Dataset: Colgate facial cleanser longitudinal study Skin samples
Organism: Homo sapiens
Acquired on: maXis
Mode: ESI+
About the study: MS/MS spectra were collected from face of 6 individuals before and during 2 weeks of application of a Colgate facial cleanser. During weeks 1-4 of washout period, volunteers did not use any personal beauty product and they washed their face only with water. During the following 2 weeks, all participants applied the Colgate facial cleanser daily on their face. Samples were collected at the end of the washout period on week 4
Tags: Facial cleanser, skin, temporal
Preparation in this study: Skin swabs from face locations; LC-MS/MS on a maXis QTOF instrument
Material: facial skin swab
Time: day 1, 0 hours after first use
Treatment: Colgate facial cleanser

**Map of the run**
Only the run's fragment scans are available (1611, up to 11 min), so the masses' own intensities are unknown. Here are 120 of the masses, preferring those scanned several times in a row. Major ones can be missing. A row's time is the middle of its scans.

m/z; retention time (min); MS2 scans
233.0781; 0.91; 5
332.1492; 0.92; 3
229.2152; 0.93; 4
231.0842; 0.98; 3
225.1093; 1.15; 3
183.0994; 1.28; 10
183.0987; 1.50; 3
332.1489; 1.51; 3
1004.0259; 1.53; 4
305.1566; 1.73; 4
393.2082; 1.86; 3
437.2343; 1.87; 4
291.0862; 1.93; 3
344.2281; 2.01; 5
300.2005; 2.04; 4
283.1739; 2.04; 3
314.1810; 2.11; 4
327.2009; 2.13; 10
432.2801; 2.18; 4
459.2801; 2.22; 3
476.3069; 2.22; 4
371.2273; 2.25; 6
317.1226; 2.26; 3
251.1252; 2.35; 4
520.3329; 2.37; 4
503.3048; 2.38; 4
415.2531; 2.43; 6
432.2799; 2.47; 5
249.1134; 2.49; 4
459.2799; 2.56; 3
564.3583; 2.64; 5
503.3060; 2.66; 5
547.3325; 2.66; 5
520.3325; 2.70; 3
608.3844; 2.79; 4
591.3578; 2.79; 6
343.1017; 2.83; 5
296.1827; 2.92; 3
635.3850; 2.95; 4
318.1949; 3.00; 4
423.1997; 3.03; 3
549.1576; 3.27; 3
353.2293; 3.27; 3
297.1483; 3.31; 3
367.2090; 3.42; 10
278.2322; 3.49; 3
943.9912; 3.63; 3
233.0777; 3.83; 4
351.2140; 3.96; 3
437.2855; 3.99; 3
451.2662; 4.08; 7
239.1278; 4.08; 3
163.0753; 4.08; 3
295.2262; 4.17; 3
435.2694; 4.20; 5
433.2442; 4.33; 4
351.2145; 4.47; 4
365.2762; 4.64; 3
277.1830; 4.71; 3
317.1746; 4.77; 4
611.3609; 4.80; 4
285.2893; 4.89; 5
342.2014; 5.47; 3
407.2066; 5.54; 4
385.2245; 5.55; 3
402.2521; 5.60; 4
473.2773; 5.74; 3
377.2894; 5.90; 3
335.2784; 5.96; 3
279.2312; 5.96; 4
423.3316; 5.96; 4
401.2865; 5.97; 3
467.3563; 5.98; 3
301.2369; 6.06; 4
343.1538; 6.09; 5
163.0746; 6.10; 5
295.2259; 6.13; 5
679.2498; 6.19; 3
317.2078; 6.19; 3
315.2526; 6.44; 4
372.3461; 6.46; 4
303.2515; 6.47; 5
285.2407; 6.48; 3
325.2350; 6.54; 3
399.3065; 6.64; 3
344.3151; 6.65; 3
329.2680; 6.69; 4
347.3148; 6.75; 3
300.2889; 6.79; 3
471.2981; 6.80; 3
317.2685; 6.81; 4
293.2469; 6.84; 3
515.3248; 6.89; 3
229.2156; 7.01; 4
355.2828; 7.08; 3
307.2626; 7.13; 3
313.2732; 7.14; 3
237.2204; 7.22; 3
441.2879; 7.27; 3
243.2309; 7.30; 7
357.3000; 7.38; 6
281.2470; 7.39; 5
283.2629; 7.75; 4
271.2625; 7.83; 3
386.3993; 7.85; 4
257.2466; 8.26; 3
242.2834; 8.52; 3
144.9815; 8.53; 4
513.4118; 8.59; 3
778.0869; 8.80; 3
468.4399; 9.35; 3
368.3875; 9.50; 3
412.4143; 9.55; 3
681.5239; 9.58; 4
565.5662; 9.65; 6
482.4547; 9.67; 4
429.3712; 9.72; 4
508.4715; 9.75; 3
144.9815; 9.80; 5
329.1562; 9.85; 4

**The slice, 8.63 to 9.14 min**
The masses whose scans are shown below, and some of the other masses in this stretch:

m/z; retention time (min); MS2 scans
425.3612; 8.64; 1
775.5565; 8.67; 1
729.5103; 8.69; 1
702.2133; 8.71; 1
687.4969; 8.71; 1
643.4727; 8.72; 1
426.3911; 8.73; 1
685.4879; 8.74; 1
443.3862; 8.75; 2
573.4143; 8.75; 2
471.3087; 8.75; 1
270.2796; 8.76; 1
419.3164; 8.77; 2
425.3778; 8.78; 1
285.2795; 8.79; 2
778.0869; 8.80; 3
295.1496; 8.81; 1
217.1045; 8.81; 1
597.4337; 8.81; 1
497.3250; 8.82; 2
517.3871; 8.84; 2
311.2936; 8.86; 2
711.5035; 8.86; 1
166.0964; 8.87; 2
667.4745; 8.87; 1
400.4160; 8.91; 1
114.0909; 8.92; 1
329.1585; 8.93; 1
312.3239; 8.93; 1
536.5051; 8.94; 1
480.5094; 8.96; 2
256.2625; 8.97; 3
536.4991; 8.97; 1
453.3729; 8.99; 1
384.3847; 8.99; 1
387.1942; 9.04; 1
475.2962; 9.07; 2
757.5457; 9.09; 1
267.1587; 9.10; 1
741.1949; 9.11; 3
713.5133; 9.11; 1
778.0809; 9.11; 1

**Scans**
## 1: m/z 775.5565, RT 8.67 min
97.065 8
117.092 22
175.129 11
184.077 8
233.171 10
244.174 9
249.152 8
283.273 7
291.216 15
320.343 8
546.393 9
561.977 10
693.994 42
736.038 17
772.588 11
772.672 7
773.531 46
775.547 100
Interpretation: By mass alone: 117.092 C6H13O2+, 97.065 C6H9O+.

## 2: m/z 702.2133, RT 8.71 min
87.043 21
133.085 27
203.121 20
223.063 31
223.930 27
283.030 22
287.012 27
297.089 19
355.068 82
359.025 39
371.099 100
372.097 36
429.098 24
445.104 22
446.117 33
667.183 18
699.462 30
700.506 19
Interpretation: Reads as siloxane background ion. This scan alone may not settle the call.

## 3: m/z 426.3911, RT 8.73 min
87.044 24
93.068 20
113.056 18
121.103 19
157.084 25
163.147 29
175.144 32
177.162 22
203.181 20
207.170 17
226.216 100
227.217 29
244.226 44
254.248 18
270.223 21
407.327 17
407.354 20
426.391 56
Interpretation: Tentative composition C26H52NO3+. This scan alone may not settle the call.

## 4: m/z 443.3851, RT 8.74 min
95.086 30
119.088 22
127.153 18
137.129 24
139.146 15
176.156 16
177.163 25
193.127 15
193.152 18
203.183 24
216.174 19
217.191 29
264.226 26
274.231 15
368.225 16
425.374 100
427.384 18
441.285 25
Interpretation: Composition C30H51O2+; not identified further. This scan alone may not settle the call. Some main peaks are unassigned, so the spectrum may be mixed.

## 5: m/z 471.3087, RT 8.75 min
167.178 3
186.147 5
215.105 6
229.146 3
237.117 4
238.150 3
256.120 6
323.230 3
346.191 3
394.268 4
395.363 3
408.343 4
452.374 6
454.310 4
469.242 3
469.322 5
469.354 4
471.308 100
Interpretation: Tentative composition C27H44NaO5+. Another ion of the same compound would help confirm this.

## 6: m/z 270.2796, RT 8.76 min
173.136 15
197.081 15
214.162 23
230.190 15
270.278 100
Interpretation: Tentative composition C17H36NO+. This scan alone may not settle the call.

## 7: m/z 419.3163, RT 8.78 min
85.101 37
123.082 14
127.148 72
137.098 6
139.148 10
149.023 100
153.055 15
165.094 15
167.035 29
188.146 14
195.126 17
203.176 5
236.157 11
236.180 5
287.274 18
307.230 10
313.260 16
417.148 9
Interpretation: Likely formula C26H42O4 ([M+H]+, ion C26H43O4+). Class: Benzene and substituted derivatives.
Ranked candidates for C26H42O4 [M+H]+: Diisononyl phthalate, CC(C)CCCCCCOC(=O)c1ccccc1C(=O)OCCCCCCC(C)C 26%; Bis(3,5,5-trimethylhexyl) phthalate, CC(CCOC(=O)c1ccccc1C(=O)OCCC(C)CC(C)(C)C)CC(C)(C)C 6%; Octyl decyl phthalate, CCCCCCCCCCOC(=O)c1ccccc1C(=O)OCCCCCCCC 5%; bis(4,5,5-trimethylhexyl) benzene-1,2-dicarboxylate, CC(CCCOC(=O)c1ccccc1C(=O)OCCCC(C)C(C)(C)C)C(C)(C)C 4%; something else 59%
Annotated peaks: 287.274 = C21H35+ (loss of C5H8O4); 153.055 = C8H9O3+; 149.023 = C8H5O3+; 139.148 = C10H19+; 127.148 = C9H19+; 85.101 = C6H13+

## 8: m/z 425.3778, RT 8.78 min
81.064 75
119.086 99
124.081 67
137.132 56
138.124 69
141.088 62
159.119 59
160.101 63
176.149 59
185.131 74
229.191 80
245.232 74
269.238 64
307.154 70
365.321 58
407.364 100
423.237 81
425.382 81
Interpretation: By mass alone: 119.086 C9H11+.

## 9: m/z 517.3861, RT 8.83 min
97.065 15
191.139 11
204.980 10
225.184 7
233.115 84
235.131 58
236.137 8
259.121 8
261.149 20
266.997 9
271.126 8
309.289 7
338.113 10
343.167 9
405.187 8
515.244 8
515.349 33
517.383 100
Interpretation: Likely formula C30H54O5 ([M+Na]+, ion C30H54NaO5+). This scan alone may not settle the call.
Annotated peaks: 517.383 = precursor; 261.149 = C16H21O3+; 191.139 = C11H20NaO+; 97.065 = C6H9O+

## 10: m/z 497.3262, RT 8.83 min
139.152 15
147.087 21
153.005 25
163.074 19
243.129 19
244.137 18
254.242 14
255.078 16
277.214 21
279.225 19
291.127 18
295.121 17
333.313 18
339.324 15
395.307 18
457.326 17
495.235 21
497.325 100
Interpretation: Tentative composition C31H45O5+. This scan alone may not settle the call.

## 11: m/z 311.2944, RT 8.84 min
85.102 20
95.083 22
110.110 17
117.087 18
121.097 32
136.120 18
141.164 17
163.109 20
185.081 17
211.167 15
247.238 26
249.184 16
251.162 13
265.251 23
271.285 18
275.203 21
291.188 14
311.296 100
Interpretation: Tentative composition C20H39O2+. Some main peaks are unassigned, so the spectrum may be mixed.

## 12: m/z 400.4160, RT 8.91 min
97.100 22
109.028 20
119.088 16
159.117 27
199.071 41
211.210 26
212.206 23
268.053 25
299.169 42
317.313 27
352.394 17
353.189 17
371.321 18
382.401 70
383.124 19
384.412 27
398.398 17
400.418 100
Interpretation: By mass alone: 159.117 C12H15+, 97.100 C7H13+.

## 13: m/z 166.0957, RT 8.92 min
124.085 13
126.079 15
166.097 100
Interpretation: Tentative composition C8H12N3O+. This scan alone may not settle the call.

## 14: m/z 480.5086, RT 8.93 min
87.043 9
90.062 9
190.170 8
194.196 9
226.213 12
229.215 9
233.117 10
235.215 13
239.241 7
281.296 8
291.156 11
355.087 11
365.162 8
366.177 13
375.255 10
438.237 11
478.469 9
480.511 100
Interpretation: Tentative composition C32H66NO+. This scan alone may not settle the call.

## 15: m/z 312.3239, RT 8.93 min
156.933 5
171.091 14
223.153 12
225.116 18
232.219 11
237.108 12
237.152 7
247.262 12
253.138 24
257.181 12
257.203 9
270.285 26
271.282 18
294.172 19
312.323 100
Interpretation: Tentative composition C20H42NO+. This scan alone may not settle the call.

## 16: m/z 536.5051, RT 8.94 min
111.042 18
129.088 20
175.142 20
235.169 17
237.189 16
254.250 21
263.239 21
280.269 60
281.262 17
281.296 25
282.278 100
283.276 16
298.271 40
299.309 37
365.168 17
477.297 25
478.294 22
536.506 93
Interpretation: Tentative composition C34H66NO3+. Some main peaks are unassigned, so the spectrum may be mixed.

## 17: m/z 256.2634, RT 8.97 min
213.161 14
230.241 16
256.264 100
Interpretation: Tentative composition C16H34NO+. This scan alone may not settle the call.

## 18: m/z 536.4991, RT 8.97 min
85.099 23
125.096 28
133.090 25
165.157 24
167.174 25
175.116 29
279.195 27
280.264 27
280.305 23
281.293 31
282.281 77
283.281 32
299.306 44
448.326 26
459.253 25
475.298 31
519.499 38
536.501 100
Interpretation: Composition C34H66NO3+; not identified further. This scan alone may not settle the call. Some main peaks are unassigned, so the spectrum may be mixed.

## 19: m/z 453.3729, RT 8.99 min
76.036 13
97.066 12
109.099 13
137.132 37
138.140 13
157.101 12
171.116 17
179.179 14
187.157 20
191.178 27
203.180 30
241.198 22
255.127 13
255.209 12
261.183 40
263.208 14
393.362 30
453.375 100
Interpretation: Tentative composition C31H49O2+.

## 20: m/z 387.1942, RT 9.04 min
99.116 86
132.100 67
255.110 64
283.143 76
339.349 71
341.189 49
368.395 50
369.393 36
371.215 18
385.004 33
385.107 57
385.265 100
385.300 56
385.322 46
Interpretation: Losses from the precursor: CH2O2 to 341.189. By mass alone: 99.116 C7H15+.

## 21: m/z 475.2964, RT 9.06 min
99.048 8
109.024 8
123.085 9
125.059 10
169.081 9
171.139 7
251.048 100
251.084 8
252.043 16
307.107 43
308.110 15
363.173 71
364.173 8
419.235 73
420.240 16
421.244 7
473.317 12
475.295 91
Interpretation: Likely formula C28H43O4P ([M+H]+, ion C28H44O4P+). Class: Organic phosphoric acids and derivatives.
Annotated peaks: 475.295 = precursor; 419.235 = C24H36O4P+ (loss of C4H8); 363.173 = C20H28O4P+ (loss of C8H16); 307.107 = C16H20O4P+ (loss of C12H24)

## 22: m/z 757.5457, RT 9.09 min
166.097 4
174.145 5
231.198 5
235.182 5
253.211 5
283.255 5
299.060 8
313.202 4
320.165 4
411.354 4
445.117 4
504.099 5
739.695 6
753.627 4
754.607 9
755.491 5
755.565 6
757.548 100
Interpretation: Tentative composition C40H78NaO11+. Another ion of the same compound would help confirm this.

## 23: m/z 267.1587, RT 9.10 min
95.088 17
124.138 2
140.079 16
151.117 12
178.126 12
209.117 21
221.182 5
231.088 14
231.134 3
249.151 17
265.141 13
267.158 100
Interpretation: Tentative composition C15H23O4+.

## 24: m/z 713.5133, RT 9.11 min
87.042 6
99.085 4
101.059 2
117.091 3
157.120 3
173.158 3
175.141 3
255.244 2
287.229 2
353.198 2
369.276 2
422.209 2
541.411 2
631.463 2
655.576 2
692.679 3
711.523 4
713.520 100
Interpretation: Tentative composition C38H74NaO10+. Another ion of the same compound would help confirm this.

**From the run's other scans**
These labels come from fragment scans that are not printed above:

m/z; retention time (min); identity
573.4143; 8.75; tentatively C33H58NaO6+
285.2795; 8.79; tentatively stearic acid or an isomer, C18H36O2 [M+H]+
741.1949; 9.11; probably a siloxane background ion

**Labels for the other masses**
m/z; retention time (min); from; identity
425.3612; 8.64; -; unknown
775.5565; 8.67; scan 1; unknown
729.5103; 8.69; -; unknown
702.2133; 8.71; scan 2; probably a siloxane background ion
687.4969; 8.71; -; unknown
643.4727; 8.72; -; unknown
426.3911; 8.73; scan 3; tentatively C26H52NO3+
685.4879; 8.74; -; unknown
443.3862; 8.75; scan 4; probably C30H51O2+ (the spectrum may be mixed)
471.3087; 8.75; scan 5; tentatively C27H44NaO5+
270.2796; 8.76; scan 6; tentatively C17H36NO+
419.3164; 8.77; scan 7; probably C26H42O4 [M+H]+
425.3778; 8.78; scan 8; unknown
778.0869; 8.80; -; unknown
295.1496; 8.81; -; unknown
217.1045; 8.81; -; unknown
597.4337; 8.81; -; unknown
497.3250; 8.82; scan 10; tentatively C31H45O5+
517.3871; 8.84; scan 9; probably C30H54O5 [M+Na]+
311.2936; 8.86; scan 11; tentatively C20H39O2+ (the spectrum may be mixed)
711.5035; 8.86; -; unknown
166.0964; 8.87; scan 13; tentatively C8H12N3O+
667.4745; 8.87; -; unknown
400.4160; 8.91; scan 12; unknown
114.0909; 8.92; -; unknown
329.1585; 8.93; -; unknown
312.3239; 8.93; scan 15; tentatively C20H42NO+
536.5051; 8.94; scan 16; tentatively C34H66NO3+ (the spectrum may be mixed)
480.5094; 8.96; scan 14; tentatively C32H66NO+
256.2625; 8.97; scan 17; tentatively C16H34NO+
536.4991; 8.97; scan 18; probably C34H66NO3+ (the spectrum may be mixed)
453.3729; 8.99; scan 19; tentatively C31H49O2+
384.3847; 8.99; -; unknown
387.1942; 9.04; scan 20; unknown
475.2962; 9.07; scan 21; probably C28H43O4P [M+H]+
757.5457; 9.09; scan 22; tentatively C40H78NaO11+
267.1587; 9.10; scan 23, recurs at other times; tentatively C15H23O4+ (perhaps background, or a peak's tail)
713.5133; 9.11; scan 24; tentatively C38H74NaO10+
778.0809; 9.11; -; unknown